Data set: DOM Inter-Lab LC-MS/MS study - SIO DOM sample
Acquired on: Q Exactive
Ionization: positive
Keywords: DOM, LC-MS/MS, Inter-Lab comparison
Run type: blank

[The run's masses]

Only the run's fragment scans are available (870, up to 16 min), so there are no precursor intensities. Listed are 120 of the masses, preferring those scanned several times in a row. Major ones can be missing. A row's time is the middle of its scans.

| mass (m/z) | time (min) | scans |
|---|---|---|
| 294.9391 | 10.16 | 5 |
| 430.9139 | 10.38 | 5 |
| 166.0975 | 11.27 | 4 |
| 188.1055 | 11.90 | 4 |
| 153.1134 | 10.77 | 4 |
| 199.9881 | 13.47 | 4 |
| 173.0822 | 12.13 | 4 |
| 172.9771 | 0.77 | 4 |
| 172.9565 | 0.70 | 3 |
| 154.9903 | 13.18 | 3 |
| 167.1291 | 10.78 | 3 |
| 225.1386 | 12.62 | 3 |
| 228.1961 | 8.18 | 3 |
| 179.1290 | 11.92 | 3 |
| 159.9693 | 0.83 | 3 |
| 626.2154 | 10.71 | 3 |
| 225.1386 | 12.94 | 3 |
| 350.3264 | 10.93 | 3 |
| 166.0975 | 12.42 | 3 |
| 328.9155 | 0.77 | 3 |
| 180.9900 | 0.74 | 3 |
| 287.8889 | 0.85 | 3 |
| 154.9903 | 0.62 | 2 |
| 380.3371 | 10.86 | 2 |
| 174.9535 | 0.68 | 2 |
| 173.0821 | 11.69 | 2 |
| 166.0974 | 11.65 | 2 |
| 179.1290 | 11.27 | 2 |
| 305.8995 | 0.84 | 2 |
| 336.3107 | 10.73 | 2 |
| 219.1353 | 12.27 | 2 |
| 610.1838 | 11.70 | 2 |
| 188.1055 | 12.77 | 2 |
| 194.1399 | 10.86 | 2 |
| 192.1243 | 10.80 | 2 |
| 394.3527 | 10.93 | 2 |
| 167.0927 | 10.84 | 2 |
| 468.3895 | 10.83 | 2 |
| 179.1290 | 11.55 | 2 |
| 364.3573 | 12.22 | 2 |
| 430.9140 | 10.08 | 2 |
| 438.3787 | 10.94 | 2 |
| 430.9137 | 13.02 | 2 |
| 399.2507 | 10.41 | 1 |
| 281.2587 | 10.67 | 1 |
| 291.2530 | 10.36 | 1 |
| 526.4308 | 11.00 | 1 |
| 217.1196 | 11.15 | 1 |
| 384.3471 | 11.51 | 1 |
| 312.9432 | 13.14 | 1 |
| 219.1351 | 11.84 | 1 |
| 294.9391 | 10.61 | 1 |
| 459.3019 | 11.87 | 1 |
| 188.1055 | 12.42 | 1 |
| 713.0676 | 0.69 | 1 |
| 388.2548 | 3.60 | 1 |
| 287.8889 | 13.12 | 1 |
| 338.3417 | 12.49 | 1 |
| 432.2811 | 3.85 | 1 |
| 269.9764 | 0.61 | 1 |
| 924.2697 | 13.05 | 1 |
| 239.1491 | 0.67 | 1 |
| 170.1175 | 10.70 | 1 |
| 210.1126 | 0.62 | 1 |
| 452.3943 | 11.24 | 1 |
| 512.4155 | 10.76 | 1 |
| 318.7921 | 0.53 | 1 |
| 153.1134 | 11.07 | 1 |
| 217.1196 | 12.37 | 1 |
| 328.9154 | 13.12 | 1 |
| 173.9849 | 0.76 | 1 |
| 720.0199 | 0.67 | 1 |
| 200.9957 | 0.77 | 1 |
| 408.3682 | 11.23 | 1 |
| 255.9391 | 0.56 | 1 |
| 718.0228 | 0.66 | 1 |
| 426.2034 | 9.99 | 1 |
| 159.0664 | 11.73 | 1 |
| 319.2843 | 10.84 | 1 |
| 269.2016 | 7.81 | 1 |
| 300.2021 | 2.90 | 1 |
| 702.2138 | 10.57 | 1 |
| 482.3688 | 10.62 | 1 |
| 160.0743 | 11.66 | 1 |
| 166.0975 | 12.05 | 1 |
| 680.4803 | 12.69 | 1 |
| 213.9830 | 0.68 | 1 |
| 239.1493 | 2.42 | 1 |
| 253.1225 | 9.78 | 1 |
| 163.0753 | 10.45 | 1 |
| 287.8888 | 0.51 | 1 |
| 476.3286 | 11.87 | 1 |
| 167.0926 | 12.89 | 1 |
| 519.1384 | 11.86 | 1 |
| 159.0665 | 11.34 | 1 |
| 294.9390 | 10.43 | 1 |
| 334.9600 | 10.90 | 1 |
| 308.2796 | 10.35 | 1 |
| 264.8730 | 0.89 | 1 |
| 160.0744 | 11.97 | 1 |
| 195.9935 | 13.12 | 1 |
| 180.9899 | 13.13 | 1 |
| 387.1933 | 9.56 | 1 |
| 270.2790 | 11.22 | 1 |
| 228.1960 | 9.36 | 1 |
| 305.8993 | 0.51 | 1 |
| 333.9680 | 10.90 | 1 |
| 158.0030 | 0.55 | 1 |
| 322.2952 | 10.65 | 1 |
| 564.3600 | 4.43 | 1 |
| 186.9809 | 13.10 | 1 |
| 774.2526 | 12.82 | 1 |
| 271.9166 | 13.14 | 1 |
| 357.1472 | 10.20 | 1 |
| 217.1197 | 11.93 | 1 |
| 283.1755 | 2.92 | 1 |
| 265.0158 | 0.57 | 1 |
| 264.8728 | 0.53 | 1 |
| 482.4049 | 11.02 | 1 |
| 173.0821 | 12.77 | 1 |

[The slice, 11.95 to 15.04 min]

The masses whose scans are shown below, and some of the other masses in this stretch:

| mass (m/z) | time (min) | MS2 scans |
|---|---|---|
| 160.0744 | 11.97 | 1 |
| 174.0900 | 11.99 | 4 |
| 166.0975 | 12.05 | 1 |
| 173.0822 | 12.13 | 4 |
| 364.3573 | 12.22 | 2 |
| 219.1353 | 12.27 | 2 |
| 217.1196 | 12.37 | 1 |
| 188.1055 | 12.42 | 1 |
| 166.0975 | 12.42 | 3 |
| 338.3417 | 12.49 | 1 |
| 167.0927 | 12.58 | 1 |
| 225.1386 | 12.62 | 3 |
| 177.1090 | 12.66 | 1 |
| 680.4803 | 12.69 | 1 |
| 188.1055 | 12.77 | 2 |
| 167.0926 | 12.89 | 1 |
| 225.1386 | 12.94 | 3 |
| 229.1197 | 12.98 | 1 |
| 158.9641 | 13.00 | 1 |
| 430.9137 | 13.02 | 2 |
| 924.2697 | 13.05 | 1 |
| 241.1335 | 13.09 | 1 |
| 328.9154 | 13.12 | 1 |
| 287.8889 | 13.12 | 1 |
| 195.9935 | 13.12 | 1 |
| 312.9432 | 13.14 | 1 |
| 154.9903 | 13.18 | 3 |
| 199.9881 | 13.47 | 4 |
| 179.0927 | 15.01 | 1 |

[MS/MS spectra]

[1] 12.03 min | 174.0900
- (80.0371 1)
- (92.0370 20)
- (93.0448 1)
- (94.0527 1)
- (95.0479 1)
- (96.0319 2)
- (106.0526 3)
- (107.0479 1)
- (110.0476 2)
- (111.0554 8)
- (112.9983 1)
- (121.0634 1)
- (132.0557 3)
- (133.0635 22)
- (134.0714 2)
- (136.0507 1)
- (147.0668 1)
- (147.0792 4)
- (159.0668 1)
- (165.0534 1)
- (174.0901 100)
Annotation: Neutral losses: HCN to 147.0792. No formula scored well. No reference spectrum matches.

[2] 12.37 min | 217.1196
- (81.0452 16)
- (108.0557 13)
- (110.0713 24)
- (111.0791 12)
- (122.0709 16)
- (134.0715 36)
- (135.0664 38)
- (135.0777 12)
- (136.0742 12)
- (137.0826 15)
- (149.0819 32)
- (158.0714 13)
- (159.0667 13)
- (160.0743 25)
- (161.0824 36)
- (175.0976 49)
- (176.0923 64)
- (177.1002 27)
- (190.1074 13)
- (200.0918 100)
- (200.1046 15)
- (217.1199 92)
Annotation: Tentative composition C10H13N6+. Estimated probability 0.74.
Peak formulas, by exact mass: 81.0452 = C4H5N2+ | 108.0557 = C5H6N3+ | 110.0713 = C5H8N3+ | 122.0709 = C6H8N3+ loss of C4H5N3 | 134.0715 = C7H8N3+ loss of C3H5N3 | 135.0664 = C6H7N4+ loss of C4H6N2 | 137.0826 = C6H9N4+ loss of C4H4N2 | 149.0819 = C7H9N4+ loss of C3H4N2 | 158.0714 = C9H8N3+ loss of CH5N3 | 159.0667 = C8H7N4+ loss of C2H6N2 | 160.0743 = C8H8N4+• | 161.0824 = C8H9N4+ loss of C2H4N2 | 175.0976 = C9H11N4+ loss of CH2N2 | 176.0923 = C8H10N5+ loss of C2H3N | 177.1002 = C8H11N5+• | 217.1199 = precursor

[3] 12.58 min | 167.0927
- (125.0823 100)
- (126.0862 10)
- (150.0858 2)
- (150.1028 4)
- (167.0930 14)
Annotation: Ion C7H11N4O+, likely [M+H]+ of C7H10N4O; structure open. Estimated probability 0.78. Class: Organonitrogen compounds.
Candidates for C7H10N4O [M+H]+, with the chance of each: CC(=O)Nc1nc(C)nc(C)n1 (in silico): 9% | CC(=O)Nc1nnc(C)c(C)n1 (in silico): 7% | other: 84%
Peak formulas, by exact mass: 125.0823 = C5H9N4+ loss of C2H2O | 167.0930 = precursor

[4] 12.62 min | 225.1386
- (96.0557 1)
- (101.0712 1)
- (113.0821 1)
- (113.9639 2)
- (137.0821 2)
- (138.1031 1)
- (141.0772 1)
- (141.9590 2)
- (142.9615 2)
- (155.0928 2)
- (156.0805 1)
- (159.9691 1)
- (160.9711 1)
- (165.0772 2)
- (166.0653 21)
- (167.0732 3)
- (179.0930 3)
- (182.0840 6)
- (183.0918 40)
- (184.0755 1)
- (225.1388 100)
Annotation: Tentative composition C15H17N2+. The call may need more than this one scan. Estimated probability 0.84.
Peak formulas, by exact mass: 166.0653 = C12H8N+ loss of C3H9N | 182.0840 = C12H10N2+• | 183.0918 = C12H11N2+ loss of C3H6 | 225.1388 = precursor

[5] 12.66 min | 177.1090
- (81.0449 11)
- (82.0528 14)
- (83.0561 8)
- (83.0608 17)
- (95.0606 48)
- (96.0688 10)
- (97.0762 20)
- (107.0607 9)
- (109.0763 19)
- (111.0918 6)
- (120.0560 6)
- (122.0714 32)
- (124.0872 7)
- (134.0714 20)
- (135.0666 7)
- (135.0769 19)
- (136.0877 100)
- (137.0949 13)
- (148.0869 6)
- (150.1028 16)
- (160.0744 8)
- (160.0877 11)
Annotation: No formula scored well. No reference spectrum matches.

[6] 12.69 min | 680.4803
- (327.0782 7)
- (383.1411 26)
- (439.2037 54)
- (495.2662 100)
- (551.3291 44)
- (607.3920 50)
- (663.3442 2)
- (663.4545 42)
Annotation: [M+NH4]+ of C42H63O4P, probably Tris(2,4-di-tert-butylphenyl)phosphate, CC(C)(C)c1ccc(OP(=O)(Oc2ccc(C(C)(C)C)cc2C(C)(C)C)Oc2ccc(C(C)(C)C)cc2C(C)(C)C)c(C(C)(C)C)c1. Estimated probability 0.84. Class: Organic phosphoric acids and derivatives.
Candidates for C42H63O4P [M+NH4]+, with the chance of each: Tris(2,4-di-tert-butylphenyl)phosphate, CC(C)(C)c1ccc(OP(=O)(Oc2ccc(C(C)(C)C)cc2C(C)(C)C)Oc2ccc(C(C)(C)C)cc2C(C)(C)C)c(C(C)(C)C)c1: 84% | other: 16%
Peak formulas, by exact mass: 327.0782 = C18H16O4P+ | 383.1411 = C22H24O4P+ | 439.2037 = C26H32O4P+ | 495.2662 = C30H40O4P+ | 551.3291 = C34H48O4P+ | 607.3920 = C38H56O4P+ loss of C4H11N | 663.4545 = C42H64O4P+ loss of NH3

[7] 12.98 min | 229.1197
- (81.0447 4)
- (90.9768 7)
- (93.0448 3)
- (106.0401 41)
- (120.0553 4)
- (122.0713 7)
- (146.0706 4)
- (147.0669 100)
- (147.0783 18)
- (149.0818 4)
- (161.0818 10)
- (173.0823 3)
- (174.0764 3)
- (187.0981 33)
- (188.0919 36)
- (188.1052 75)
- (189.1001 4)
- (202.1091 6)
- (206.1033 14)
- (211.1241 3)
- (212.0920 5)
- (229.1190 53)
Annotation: Tentative composition C11H13N6+. Estimated probability 0.57.
Peak formulas, by exact mass: 106.0401 = C5H4N3+ | 120.0553 = C6H6N3+ | 122.0713 = C6H8N3+ | 147.0669 = C7H7N4+ loss of C4H6N2 | 147.0783 = C8H9N3+• | 161.0818 = C8H9N4+ loss of C3H4N2 | 187.0981 = C10H11N4+ loss of CH2N2 | 188.1052 = C10H12N4+• | 202.1091 = C10H12N5+ loss of HCN | 212.0920 = C11H10N5+ loss of NH3 | 229.1190 = precursor

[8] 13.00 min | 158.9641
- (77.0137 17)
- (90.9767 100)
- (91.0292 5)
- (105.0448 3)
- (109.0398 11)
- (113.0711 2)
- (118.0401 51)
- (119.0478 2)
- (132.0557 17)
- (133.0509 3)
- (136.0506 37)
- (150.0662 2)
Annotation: No formula scored well. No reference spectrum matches.

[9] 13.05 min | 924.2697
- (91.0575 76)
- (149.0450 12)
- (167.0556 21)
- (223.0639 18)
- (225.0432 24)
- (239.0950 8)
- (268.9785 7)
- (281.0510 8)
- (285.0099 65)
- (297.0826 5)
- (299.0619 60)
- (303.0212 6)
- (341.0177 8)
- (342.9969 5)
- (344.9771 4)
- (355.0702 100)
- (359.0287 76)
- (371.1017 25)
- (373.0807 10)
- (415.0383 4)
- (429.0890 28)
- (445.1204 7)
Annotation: Likely siloxane background ion. Estimated probability 0.95.

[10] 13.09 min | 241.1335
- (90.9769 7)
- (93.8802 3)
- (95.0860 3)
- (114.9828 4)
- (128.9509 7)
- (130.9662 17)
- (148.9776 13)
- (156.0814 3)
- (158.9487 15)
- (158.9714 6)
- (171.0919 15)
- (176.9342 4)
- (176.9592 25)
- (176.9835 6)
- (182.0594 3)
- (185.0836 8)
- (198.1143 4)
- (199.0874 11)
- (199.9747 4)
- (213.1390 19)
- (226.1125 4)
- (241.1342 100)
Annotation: Ion C15H17N2O+, likely [M+H]+ of C15H16N2O; structure open.

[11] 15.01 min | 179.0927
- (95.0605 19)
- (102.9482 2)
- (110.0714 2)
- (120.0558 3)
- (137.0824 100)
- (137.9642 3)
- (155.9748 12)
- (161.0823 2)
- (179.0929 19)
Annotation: Ion C8H11N4O+, likely [M+H]+ of C8H10N4O; structure open. Estimated probability 0.89.
Peak formulas, by exact mass: 95.0605 = C5H7N2+ loss of C3H4N2O | 137.0824 = C6H9N4+ loss of C2H2O | 179.0929 = precursor

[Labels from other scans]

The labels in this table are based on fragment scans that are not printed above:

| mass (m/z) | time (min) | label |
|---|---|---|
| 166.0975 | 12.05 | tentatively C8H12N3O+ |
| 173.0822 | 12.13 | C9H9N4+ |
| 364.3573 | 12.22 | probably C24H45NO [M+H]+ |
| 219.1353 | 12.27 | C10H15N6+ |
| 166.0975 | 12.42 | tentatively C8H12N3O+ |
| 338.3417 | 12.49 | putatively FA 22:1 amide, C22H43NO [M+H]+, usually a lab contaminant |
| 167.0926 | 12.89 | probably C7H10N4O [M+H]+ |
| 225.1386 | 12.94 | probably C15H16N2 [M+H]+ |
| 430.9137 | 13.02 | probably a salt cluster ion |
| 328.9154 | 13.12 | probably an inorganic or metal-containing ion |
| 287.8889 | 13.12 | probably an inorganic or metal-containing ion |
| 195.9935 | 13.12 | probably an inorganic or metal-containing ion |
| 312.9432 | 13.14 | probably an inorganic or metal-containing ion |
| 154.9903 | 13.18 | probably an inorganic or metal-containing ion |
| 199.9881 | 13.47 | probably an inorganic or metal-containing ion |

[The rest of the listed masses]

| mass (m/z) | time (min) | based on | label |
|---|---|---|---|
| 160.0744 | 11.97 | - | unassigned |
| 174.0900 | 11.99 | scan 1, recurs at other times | unassigned (perhaps background, or a peak's tail) |
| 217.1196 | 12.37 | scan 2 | tentatively C10H13N6+ |
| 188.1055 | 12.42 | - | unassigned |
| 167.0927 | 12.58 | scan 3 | probably C7H10N4O [M+H]+ |
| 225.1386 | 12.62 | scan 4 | tentatively C15H17N2+ |
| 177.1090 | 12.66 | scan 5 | unassigned |
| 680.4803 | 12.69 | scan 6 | likely Tris(2,4-di-tert-butylphenyl)phosphate, C42H63O4P [M+NH4]+, usually a lab contaminant |
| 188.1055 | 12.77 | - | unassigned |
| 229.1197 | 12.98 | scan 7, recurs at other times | tentatively C11H13N6+ (perhaps background, or a peak's tail) |
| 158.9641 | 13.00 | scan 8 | unassigned |
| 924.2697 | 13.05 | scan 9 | probably a siloxane background ion |
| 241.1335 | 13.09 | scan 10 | probably C15H16N2O [M+H]+ |
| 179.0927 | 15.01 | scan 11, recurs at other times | probably C8H10N4O [M+H]+ (perhaps background, or a peak's tail) |